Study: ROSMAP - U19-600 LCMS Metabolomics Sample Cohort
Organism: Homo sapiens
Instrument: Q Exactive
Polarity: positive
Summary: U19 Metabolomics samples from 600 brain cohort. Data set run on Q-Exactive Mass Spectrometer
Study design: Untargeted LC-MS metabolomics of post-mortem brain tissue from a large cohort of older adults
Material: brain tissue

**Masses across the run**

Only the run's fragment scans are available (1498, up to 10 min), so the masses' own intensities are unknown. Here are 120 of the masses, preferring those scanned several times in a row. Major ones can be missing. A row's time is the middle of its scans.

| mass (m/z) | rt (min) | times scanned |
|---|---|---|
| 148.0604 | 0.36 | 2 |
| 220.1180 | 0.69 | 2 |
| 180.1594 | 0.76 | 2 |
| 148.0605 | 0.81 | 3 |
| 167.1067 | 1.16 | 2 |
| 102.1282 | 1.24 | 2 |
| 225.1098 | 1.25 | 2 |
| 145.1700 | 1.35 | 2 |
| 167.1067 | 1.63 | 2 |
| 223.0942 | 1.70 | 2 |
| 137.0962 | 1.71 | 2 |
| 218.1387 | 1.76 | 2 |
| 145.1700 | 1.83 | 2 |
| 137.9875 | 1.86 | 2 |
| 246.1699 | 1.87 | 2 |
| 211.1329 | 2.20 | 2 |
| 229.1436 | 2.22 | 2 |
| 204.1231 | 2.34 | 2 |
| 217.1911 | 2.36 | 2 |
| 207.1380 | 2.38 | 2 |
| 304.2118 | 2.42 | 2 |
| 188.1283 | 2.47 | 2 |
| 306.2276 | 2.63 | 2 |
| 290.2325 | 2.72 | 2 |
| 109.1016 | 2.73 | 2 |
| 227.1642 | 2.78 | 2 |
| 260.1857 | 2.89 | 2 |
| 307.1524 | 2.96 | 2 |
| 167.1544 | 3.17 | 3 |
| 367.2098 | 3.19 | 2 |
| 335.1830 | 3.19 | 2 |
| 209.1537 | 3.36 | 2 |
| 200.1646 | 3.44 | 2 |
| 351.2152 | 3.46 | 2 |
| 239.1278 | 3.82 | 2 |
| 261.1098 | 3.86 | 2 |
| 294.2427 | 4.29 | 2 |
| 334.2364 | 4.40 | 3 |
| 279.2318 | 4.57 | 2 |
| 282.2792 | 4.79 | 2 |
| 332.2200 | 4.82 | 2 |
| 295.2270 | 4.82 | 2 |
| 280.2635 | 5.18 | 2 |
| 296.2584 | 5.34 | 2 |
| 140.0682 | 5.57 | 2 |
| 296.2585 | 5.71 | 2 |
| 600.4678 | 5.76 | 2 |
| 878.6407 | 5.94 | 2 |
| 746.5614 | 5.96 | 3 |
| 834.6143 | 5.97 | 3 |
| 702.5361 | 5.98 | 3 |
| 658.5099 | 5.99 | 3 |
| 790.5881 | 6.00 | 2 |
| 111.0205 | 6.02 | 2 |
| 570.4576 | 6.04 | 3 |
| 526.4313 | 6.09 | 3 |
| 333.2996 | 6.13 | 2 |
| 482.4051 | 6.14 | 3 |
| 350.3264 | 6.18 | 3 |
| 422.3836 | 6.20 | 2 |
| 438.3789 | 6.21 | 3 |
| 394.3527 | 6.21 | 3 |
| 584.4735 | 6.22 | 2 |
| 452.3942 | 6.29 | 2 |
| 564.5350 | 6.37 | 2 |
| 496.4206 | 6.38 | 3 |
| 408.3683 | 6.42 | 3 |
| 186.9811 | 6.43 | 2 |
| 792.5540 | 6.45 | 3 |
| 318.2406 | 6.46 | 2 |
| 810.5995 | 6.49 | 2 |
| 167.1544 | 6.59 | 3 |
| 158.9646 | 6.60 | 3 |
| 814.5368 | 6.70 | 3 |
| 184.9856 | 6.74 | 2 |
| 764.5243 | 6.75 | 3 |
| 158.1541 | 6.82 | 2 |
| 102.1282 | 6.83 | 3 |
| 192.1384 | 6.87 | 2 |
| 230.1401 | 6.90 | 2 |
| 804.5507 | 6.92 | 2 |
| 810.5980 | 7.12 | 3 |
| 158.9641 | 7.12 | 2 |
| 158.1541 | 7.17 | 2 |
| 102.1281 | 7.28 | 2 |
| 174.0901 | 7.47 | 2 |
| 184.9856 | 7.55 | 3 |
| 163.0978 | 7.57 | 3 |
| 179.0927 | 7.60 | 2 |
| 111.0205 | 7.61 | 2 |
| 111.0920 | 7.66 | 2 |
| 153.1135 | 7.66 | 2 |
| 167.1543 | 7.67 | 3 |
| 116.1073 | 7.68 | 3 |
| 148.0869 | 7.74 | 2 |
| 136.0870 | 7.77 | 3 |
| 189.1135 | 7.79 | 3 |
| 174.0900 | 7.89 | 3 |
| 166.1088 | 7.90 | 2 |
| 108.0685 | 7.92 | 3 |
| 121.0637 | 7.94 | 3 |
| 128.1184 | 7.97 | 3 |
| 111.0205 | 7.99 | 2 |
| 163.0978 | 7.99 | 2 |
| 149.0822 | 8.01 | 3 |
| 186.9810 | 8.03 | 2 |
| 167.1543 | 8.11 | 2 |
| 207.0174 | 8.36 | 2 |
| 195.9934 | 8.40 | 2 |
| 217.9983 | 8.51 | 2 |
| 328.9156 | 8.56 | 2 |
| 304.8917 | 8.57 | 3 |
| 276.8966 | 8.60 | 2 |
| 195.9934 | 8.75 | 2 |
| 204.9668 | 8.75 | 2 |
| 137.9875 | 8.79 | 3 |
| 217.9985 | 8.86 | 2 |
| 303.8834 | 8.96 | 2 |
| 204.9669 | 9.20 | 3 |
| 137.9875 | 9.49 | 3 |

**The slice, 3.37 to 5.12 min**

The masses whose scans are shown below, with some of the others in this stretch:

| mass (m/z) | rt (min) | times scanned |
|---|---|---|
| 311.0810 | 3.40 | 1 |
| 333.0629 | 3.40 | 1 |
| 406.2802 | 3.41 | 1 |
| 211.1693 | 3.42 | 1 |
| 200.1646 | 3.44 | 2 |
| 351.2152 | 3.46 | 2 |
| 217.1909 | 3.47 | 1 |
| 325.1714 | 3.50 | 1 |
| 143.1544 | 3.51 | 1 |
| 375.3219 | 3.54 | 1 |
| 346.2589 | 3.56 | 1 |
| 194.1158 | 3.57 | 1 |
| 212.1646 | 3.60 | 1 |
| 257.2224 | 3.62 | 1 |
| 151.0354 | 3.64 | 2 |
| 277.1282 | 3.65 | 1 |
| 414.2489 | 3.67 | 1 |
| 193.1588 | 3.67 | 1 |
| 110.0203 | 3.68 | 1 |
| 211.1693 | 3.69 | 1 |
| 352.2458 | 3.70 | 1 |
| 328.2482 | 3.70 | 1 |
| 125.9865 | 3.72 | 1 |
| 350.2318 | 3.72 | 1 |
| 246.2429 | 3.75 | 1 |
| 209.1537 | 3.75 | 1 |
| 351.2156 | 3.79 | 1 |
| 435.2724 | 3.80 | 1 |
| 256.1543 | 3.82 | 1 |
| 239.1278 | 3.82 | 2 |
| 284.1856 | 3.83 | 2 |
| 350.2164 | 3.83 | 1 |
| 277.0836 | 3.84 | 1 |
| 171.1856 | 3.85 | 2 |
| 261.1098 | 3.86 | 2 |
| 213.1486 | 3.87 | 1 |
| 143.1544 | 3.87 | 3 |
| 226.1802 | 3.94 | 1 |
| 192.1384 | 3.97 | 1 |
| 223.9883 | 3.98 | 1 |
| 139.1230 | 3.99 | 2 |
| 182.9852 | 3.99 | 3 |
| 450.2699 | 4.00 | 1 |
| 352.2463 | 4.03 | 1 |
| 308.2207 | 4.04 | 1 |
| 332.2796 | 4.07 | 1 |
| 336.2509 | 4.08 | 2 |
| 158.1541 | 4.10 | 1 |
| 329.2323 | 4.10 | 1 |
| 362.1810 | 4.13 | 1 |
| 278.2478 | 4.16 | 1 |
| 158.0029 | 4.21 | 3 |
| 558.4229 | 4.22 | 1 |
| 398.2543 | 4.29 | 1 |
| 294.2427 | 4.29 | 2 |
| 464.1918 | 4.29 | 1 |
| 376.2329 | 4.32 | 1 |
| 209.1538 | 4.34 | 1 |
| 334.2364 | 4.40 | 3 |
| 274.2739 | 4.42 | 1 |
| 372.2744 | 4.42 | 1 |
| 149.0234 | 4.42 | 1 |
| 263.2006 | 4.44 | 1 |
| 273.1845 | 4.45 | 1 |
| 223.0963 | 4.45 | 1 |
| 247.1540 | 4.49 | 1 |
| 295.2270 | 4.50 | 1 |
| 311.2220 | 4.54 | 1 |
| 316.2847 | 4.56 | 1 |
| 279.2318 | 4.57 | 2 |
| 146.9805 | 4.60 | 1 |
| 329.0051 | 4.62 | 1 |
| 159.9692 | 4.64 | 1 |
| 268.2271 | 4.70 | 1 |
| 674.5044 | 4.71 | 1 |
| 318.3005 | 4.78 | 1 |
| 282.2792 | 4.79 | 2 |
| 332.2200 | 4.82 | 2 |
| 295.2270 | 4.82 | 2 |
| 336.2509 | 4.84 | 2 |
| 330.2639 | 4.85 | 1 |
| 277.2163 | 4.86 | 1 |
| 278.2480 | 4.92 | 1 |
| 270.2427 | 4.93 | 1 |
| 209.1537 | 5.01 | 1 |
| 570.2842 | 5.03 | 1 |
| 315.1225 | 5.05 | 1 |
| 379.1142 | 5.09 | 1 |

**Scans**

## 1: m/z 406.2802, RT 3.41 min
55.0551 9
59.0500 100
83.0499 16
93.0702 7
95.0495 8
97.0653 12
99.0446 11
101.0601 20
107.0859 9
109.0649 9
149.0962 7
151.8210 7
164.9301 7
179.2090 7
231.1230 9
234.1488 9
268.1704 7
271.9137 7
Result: C20H40NO7+; most likely C20H36O7 as [M+NH4]+. No structure assigned. This scan alone may not settle the call. (p = 0.75).
Peaks:
- m/z 231.1230 C11H19O5+
- m/z 149.0962 C10H13O+
- m/z 109.0649 C7H9O+
- m/z 107.0859 C8H11+
- m/z 101.0601 C5H9O2+
- m/z 99.0446 C5H7O2+
- m/z 97.0653 C6H9O+
- m/z 95.0495 C6H7O+
- m/z 93.0702 C7H9+
- m/z 83.0499 C5H7O+
- m/z 59.0500 C3H7O+
- m/z 55.0551 C4H7+

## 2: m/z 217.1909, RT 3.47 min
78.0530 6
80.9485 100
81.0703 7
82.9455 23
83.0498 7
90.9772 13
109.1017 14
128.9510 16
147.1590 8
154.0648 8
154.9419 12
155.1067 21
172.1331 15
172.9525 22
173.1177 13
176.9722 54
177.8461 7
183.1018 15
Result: Tentative composition C11H25N2O2+. Another ion of the same compound would help confirm this. Much of the strong signal is not assigned to this ion.

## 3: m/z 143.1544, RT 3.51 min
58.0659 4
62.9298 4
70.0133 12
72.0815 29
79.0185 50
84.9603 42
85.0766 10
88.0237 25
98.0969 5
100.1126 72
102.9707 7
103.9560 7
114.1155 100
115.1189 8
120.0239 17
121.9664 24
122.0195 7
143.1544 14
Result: C8H19N2+; most likely C8H18N2 as [M+H]+. No structure assigned. (p = 0.81).
Peaks:
- m/z 143.1544 precursor
- m/z 100.1126 C6H14N+
- m/z 98.0969 C6H12N+
- m/z 85.0766 C4H9N2+
- m/z 72.0815 C4H10N+

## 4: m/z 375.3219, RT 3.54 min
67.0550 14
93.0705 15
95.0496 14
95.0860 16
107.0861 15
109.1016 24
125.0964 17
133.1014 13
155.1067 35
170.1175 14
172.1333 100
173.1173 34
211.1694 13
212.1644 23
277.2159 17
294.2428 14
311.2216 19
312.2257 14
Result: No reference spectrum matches. No confident formula. Fragments with one fitting formula: 173.1173 C9H17O3+, 172.1333 C9H18NO2+, 133.1014 C10H13+, 125.0964 C8H13O+, 109.1016 C8H13+, 107.0861 C8H11+, 95.0860 C7H11+, 95.0496 C6H7O+, 93.0705 C7H9+.

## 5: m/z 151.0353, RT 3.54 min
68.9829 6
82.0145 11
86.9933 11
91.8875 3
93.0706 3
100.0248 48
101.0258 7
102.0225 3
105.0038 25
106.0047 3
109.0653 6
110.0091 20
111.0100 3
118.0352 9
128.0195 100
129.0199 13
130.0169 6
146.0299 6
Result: Probably not a sample metabolite as such: magnesium adduct ion, MgC5H7N2O2+. (p = 0.79)

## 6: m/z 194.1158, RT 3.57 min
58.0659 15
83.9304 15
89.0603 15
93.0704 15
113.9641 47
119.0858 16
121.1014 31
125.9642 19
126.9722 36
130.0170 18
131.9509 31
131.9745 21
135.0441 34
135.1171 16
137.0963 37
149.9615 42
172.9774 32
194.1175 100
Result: Likely inorganic or metal-containing ion. This scan alone may not settle the call. (p = 0.78)

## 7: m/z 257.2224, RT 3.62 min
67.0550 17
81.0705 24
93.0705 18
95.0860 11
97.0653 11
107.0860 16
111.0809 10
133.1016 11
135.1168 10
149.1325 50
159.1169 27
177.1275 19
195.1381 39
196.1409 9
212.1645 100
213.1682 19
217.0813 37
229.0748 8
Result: Tentative composition C14H29N2O2+. This scan alone may not settle the call. (p = 0.77).
Peaks:
- m/z 212.1645 C12H22NO2+
- m/z 149.1325 C11H17+
- m/z 135.1168 C10H15+
- m/z 133.1016 C10H13+
- m/z 111.0809 C7H11O+
- m/z 107.0860 C8H11+
- m/z 97.0653 C6H9O+
- m/z 95.0860 C7H11+
- m/z 93.0705 C7H9+
- m/z 81.0705 C6H9+
- m/z 67.0550 C5H7+

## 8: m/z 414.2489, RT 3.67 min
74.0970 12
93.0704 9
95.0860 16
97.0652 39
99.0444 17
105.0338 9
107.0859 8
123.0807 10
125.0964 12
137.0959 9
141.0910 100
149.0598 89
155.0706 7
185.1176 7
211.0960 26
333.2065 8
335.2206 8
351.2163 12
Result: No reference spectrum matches. No confident formula. Fragments with one fitting formula: 155.0706 C8H11O3+, 141.0910 C8H13O2+, 125.0964 C8H13O+, 123.0807 C8H11O+, 107.0859 C8H11+, 99.0444 C5H7O2+, 97.0652 C6H9O+, 95.0860 C7H11+, 93.0704 C7H9+, 74.0970 C4H12N+.

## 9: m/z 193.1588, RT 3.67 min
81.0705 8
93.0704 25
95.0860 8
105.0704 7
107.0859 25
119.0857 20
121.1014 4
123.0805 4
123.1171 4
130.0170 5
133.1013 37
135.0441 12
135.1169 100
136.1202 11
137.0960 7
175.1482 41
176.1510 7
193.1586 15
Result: C13H21O+; most likely C13H20O as [M+H]+. No structure assigned. (p = 0.79).
Chance of each structure for C13H20O [M+H]+:
- Ionone, CC(=O)C=CC1C(C)=CCCC1(C)C: 0.10
- 1-(3-methyl-6-prop-1-en-2-ylcyclohex-2-en-1-yl)propan-2-one, C=C(C)C1CCC(C)=CC1CC(C)=O: 0.05
- pseudoionone, CC(=O)C=CC=C(C)CCC=C(C)C: 0.04
- other: 0.81
Peaks:
- m/z 193.1586 precursor
- m/z 175.1482 C13H19+
- m/z 137.0960 C9H13O+
- m/z 135.1169 C10H15+
- m/z 133.1013 C10H13+
- m/z 123.1171 C9H15+
- m/z 123.0805 C8H11O+
- m/z 121.1014 C9H13+
- m/z 119.0857 C9H11+
- m/z 107.0859 C8H11+
- m/z 105.0704 C8H9+
- m/z 95.0860 C7H11+
- m/z 93.0704 C7H9+
- m/z 81.0705 C6H9+

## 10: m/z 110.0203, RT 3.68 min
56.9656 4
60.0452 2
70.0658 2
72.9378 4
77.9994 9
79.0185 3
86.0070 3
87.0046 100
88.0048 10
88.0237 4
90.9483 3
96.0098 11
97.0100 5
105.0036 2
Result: Likely inorganic or metal-containing ion. This scan alone may not settle the call. (p = 0.89)

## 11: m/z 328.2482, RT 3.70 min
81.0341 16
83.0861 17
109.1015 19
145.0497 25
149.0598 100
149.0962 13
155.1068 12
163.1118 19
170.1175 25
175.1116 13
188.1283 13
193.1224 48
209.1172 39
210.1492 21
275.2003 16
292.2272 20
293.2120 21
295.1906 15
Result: Tentative composition C18H34NO4+. (p = 0.78).
Peaks:
- m/z 293.2120 C18H29O3+
- m/z 292.2272 C18H30NO2+
- m/z 210.1492 C12H20NO2+
- m/z 188.1283 C9H18NO3+
- m/z 175.1116 C12H15O+
- m/z 170.1175 C9H16NO2+
- m/z 163.1118 C11H15O+
- m/z 155.1068 C9H15O2+
- m/z 149.0962 C10H13O+
- m/z 149.0598 C9H9O2+
- m/z 145.0497 C6H9O4+
- m/z 109.1015 C8H13+
- m/z 83.0861 C6H11+
- m/z 81.0341 C5H5O+

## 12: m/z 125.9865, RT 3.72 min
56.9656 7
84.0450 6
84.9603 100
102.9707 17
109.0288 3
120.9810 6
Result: Probably not a sample metabolite as such: calcium adduct ion, CaC3H4NO2+. (p = 0.65)

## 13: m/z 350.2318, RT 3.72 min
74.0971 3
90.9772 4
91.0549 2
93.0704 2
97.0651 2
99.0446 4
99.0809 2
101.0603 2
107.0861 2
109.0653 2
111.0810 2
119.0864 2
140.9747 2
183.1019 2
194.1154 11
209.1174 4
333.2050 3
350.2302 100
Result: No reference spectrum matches. No confident formula. Fragments with one fitting formula: 119.0864 C9H11+, 111.0810 C7H11O+, 109.0653 C7H9O+, 107.0861 C8H11+, 101.0603 C5H9O2+, 99.0809 C6H11O+, 99.0446 C5H7O2+, 97.0651 C6H9O+, 93.0704 C7H9+, 91.0549 C7H7+, 74.0971 C4H12N+. Commonly read as 91.0549 (benzyl or tropylium), though other structures fit.

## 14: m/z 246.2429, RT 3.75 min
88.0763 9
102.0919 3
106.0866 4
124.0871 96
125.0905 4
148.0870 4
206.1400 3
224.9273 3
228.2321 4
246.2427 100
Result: The ion is C14H32NO2+.

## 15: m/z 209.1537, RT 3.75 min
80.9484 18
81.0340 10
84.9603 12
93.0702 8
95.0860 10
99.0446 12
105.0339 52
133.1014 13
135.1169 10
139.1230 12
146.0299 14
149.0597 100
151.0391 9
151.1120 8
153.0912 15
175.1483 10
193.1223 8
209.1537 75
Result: Tentative composition C13H21O2+.

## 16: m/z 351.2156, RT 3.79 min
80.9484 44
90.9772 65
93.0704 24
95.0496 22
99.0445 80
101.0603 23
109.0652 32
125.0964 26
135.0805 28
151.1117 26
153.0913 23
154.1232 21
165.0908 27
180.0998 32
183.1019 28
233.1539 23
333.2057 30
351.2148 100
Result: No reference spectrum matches. No confident formula. Precursor loses H2O to 333.2057. Fragments with one fitting formula: 154.1232 C9H16NO+, 135.0805 C9H11O+, 125.0964 C8H13O+, 109.0652 C7H9O+, 101.0603 C5H9O2+, 99.0445 C5H7O2+, 95.0496 C6H7O+, 93.0704 C7H9+.

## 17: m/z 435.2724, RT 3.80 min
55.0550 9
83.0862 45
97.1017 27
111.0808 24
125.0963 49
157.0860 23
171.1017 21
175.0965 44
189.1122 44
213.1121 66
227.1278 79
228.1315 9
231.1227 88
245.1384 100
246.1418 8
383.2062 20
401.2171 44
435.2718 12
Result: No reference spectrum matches. No confident formula. Fragments with one fitting formula: 171.1017 C9H15O3+, 157.0860 C8H13O3+, 125.0963 C8H13O+, 111.0808 C7H11O+, 97.1017 C7H13+, 83.0862 C6H11+.

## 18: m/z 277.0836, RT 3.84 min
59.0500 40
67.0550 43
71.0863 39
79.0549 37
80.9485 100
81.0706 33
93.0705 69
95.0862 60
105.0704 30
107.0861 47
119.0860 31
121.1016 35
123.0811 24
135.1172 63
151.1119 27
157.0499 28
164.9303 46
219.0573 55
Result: Tentative composition C13H18KO4+. Another ion of the same compound would help confirm this. (p = 0.65).
Peaks:
- m/z 157.0499 C7H9O4+
- m/z 151.1119 C10H15O+
- m/z 135.1172 C10H15+
- m/z 123.0811 C8H11O+
- m/z 121.1016 C9H13+
- m/z 119.0860 C9H11+
- m/z 107.0861 C8H11+
- m/z 105.0704 C8H9+
- m/z 95.0862 C7H11+
- m/z 93.0705 C7H9+
- m/z 81.0706 C6H9+
- m/z 79.0549 C6H7+
- m/z 71.0863 C5H11+
- m/z 67.0550 C5H7+
- m/z 59.0500 C3H7O+

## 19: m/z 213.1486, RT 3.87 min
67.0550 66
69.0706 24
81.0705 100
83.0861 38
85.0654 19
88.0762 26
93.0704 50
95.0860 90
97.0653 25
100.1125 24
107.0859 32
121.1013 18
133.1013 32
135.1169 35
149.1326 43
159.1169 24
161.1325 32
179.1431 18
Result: C12H21O3+; most likely C12H20O3 as [M+H]+. No structure assigned. (p = 0.81).
Peaks:
- m/z 159.1169 C12H15+
- m/z 149.1326 C11H17+
- m/z 135.1169 C10H15+
- m/z 133.1013 C10H13+
- m/z 121.1013 C9H13+
- m/z 107.0859 C8H11+
- m/z 97.0653 C6H9O+
- m/z 95.0860 C7H11+
- m/z 93.0704 C7H9+
- m/z 85.0654 C5H9O+
- m/z 83.0861 C6H11+
- m/z 81.0705 C6H9+
- m/z 69.0706 C5H9+
- m/z 67.0550 C5H7+

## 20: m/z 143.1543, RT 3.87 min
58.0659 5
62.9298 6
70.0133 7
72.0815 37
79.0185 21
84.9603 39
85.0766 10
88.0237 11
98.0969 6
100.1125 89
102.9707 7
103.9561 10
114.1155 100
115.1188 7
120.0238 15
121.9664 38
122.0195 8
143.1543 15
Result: C8H19N2+; most likely C8H18N2 as [M+H]+. No structure assigned. (p = 0.73).
Peaks:
- m/z 143.1543 precursor
- m/z 100.1125 C6H14N+
- m/z 98.0969 C6H12N+
- m/z 85.0766 C4H9N2+
- m/z 72.0815 C4H10N+
- m/z 58.0659 C3H8N+

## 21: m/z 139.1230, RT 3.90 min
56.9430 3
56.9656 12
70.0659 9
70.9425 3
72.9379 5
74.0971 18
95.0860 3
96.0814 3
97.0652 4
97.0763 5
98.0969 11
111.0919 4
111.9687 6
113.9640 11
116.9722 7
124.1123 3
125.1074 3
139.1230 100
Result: Tentative composition C8H15N2+. The call may need more than this one scan.

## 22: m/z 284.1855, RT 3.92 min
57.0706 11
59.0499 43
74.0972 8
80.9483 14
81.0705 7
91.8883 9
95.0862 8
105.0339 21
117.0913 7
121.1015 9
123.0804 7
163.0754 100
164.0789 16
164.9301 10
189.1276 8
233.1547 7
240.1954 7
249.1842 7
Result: Tentative composition C15H26NO4+. Much of the strong signal is not assigned to this ion.

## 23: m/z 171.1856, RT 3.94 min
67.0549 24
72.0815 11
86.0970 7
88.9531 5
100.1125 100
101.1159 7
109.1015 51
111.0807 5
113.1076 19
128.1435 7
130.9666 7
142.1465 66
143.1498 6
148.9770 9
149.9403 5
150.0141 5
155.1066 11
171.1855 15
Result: C10H23N2+; most likely C10H22N2 as [M+H]+. No structure assigned. (p = 0.85).
Peaks:
- m/z 171.1855 precursor
- m/z 128.1435 C8H18N+
- m/z 113.1076 C6H13N2+
- m/z 100.1125 C6H14N+
- m/z 86.0970 C5H12N+
- m/z 72.0815 C4H10N+
- m/z 67.0549 C5H7+

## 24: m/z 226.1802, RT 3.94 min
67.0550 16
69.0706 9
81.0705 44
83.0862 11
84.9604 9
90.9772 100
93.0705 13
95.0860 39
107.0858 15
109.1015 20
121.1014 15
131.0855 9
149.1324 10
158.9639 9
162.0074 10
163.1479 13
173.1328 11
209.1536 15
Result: Tentative composition C13H24NO2+. (p = 0.88).
Peaks:
- m/z 209.1536 C13H21O2+
- m/z 173.1328 C13H17+
- m/z 163.1479 C12H19+
- m/z 149.1324 C11H17+
- m/z 131.0855 C10H11+
- m/z 121.1014 C9H13+
- m/z 109.1015 C8H13+
- m/z 107.0858 C8H11+
- m/z 95.0860 C7H11+
- m/z 93.0705 C7H9+
- m/z 83.0862 C6H11+
- m/z 81.0705 C6H9+
- m/z 69.0706 C5H9+
- m/z 67.0550 C5H7+

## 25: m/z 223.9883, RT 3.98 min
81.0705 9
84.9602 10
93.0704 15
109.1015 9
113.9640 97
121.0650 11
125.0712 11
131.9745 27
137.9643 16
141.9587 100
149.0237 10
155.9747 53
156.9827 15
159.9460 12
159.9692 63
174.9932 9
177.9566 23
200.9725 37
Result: Likely inorganic or metal-containing ion. (p = 0.80)

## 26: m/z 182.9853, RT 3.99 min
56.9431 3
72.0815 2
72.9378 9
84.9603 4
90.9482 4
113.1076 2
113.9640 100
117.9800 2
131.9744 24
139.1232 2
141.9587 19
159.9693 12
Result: Likely inorganic or metal-containing ion. (p = 0.80)

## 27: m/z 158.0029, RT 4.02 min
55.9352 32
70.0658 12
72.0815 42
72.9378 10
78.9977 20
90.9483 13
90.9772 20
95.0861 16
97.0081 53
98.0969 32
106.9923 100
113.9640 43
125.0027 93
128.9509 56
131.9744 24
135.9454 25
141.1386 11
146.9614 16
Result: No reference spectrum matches. No confident formula.

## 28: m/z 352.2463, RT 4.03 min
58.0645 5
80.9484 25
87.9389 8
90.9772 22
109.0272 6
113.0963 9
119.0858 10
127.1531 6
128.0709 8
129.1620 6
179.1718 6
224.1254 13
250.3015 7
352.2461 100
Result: Tentative composition C18H35NNaO4+. Another ion of the same compound would help confirm this.

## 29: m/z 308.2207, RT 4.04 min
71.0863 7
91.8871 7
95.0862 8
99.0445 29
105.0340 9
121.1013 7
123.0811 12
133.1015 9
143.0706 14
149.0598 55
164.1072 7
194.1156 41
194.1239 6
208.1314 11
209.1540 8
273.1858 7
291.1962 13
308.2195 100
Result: Tentative composition C16H31NNaO3+. This scan alone may not settle the call. (p = 0.77).
Chance of each structure for C16H31NO3 [M+Na]+:
- Gly-C14:0, CCCCCCCCCCCCCC(=O)NCC(=O)O: 0.17
- other: 0.83
Peaks:
- m/z 308.2195 precursor
- m/z 209.1540 C13H21O2+
- m/z 208.1314 C10H19NNaO2+
- m/z 194.1156 C9H17NNaO2+
- m/z 164.1072 C10H14NO+
- m/z 143.0706 C7H11O3+
- m/z 133.1015 C10H13+
- m/z 123.0811 C8H11O+
- m/z 121.1013 C9H13+
- m/z 105.0340 C7H5O+
- m/z 99.0445 C5H7O2+
- m/z 95.0862 C7H11+
- m/z 71.0863 C5H11+

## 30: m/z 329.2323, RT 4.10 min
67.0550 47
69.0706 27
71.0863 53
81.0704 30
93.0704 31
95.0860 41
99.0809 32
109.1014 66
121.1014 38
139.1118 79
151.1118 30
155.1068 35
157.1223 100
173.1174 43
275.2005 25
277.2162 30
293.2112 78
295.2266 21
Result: C18H33O5+; most likely C18H32O5 as [M+H]+. No structure assigned. (p = 0.82).
Peaks:
- m/z 293.2112 C18H29O3+
- m/z 275.2005 C18H27O2+
- m/z 173.1174 C9H17O3+
- m/z 157.1223 C9H17O2+
- m/z 155.1068 C9H15O2+
- m/z 151.1118 C10H15O+
- m/z 139.1118 C9H15O+
- m/z 121.1014 C9H13+
- m/z 109.1014 C8H13+
- m/z 99.0809 C6H11O+
- m/z 95.0860 C7H11+
- m/z 93.0704 C7H9+
- m/z 81.0704 C6H9+
- m/z 71.0863 C5H11+
- m/z 69.0706 C5H9+
- m/z 67.0550 C5H7+

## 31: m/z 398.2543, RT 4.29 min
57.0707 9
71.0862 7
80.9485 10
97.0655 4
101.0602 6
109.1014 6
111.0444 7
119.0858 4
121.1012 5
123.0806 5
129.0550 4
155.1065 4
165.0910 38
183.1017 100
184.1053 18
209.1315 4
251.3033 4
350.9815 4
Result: C21H36NO6+; most likely C21H32O6 as [M+NH4]+. No structure assigned. This scan alone may not settle the call. (p = 0.70).
Peaks:
- m/z 183.1017 C10H15O3+
- m/z 165.0910 C10H13O2+
- m/z 155.1065 C9H15O2+
- m/z 129.0550 C6H9O3+
- m/z 123.0806 C8H11O+
- m/z 121.1012 C9H13+
- m/z 111.0444 C6H7O2+
- m/z 109.1014 C8H13+
- m/z 101.0602 C5H9O2+
- m/z 97.0655 C6H9O+
- m/z 71.0862 C5H11+
- m/z 57.0707 C4H9+

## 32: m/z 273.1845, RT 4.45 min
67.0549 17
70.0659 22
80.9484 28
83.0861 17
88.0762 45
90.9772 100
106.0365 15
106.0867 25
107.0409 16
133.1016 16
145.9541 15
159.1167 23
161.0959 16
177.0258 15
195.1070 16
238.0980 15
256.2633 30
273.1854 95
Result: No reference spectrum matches. No confident formula. Fragments with one fitting formula: 133.1016 C10H13+, 83.0861 C6H11+.

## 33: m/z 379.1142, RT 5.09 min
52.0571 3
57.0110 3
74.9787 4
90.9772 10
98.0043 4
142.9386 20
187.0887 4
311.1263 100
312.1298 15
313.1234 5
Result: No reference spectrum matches. Tentative formulas, best first: C18H23N2O3S2+ 0.15.

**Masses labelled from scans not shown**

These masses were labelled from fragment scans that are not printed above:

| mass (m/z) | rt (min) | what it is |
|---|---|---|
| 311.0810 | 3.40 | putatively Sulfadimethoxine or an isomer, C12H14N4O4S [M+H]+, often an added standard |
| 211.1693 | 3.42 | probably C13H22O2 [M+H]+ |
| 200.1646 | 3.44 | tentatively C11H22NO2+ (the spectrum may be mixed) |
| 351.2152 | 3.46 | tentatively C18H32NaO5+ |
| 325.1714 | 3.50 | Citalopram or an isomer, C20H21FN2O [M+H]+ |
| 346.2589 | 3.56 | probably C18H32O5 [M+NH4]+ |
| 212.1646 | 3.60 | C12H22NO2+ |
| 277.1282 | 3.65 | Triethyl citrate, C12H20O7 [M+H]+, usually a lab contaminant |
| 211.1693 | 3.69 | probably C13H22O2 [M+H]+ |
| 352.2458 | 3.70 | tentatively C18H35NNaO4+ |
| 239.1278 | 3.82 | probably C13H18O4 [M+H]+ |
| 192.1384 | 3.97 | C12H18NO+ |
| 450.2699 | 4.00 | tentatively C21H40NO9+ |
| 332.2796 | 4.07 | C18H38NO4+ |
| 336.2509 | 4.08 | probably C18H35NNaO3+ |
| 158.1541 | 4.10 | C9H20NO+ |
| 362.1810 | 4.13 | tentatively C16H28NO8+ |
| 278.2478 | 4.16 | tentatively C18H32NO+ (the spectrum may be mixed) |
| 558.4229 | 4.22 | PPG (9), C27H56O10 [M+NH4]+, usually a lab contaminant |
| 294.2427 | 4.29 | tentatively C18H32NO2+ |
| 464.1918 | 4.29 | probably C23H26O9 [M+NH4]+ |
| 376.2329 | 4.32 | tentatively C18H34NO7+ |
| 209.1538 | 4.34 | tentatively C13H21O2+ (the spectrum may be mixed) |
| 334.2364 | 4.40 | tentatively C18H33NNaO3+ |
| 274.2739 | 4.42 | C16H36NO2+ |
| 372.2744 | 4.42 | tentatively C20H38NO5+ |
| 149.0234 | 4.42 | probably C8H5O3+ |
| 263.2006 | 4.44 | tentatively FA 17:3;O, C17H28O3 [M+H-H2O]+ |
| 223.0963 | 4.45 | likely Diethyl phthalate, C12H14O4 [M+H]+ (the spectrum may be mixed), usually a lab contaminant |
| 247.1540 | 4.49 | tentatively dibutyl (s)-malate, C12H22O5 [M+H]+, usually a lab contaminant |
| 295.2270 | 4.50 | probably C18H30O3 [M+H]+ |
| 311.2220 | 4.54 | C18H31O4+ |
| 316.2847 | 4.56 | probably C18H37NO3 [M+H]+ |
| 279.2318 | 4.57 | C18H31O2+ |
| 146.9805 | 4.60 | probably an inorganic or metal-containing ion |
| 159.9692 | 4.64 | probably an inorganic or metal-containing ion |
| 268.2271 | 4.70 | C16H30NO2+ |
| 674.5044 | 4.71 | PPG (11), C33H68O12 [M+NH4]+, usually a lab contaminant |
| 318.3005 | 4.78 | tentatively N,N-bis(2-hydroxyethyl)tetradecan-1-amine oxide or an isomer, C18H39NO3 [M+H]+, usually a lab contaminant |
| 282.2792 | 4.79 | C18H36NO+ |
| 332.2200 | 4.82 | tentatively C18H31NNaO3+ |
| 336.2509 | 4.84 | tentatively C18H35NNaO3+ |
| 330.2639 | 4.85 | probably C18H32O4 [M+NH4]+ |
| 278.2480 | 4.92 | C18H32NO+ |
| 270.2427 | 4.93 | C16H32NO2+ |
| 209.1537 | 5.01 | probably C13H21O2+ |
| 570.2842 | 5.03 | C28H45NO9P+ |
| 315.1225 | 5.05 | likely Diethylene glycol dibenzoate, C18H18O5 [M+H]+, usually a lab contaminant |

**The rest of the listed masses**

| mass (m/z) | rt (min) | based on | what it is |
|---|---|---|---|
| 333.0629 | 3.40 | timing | probably [M+Na]+ of the molecule that gives 311.0810 (putatively Sulfadimethoxine or an isomer), often an added standard |
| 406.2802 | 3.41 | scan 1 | probably C20H36O7 [M+NH4]+ |
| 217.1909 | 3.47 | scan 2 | tentatively C11H25N2O2+ (the spectrum may be mixed) |
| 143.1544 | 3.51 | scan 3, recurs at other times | probably C8H18N2 [M+H]+ (perhaps background, or a peak's tail) |
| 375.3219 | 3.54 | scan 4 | no label |
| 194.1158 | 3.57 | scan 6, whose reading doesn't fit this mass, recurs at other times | no label (perhaps background, or a peak's tail) |
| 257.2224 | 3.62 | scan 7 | tentatively C14H29N2O2+ |
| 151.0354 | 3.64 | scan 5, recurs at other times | probably a magnesium adduct ion (perhaps background, or a peak's tail) |
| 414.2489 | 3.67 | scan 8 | no label |
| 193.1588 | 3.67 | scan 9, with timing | probably [M+H-H2O]+ of the molecule that gives 211.1693 (C13H22O2) |
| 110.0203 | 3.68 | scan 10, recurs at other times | probably an inorganic or metal-containing ion (perhaps background, or a peak's tail) |
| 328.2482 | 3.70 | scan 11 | tentatively C18H34NO4+ |
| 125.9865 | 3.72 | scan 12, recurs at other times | probably a calcium adduct ion (perhaps background, or a peak's tail) |
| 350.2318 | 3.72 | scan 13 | no label |
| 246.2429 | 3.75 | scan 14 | probably C14H32NO2+ |
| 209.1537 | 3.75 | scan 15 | tentatively C13H21O2+ |
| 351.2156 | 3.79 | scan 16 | no label |
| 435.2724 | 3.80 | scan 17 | no label |
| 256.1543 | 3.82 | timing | probably [M+NH4]+ of the molecule that gives 239.1278 (C13H18O4) |
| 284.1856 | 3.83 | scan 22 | tentatively C15H26NO4+ (the spectrum may be mixed) |
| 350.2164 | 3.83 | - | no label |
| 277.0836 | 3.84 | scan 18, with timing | probably [M+K]+ of the molecule that gives 239.1278 (C13H18O4) |
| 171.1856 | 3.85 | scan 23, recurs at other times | probably C10H22N2 [M+H]+ (perhaps background, or a peak's tail) |
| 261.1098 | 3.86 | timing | probably [M+Na]+ of the molecule that gives 239.1278 (C13H18O4) |
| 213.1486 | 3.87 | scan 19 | probably C12H20O3 [M+H]+ |
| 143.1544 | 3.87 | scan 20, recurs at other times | probably C8H18N2 [M+H]+ (perhaps background, or a peak's tail) |
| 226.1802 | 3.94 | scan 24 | tentatively C13H24NO2+ |
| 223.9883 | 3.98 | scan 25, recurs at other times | probably an inorganic or metal-containing ion (perhaps background, or a peak's tail) |
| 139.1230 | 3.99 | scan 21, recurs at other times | tentatively C8H15N2+ (perhaps background, or a peak's tail) |
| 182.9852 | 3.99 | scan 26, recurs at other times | probably an inorganic or metal-containing ion (perhaps background, or a peak's tail) |
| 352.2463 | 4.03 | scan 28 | tentatively C18H35NNaO4+ |
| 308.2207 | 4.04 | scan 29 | tentatively C16H31NNaO3+ |
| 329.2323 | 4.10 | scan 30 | probably C18H32O5 [M+H]+ |
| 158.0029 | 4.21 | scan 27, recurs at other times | no label (perhaps background, or a peak's tail) |
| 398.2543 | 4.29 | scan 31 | probably C21H32O6 [M+NH4]+ |
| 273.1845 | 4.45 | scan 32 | no label |
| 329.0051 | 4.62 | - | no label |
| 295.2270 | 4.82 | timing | probably [M+H-H2O]+ of the molecule that gives 330.2639 (C18H32O4) |
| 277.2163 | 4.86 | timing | probably [M+H-2H2O]+ of the molecule that gives 330.2639 (C18H32O4) |
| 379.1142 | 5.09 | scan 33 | no label |

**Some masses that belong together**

- At 3.40 min, 2 masses probably come from one molecule, putatively Sulfadimethoxine or an isomer (C12H14N4O4S), often an added standard: 311.0810 [M+H]+ and 333.0629 [M+Na]+.
- At 3.69 min, 2 masses probably come from one molecule, C13H22O2: 211.1693 [M+H]+ and 193.1588 [M+H-H2O]+.
- At 3.82 min, 4 masses probably come from one molecule, C13H18O4: 239.1278 [M+H]+, 261.1098 [M+Na]+, 256.1543 [M+NH4]+ and 277.0836 [M+K]+.
- At 4.85 min, 3 masses probably come from one molecule, C18H32O4: 330.2639 [M+NH4]+, 295.2270 [M+H-H2O]+ and 277.2163 [M+H-2H2O]+.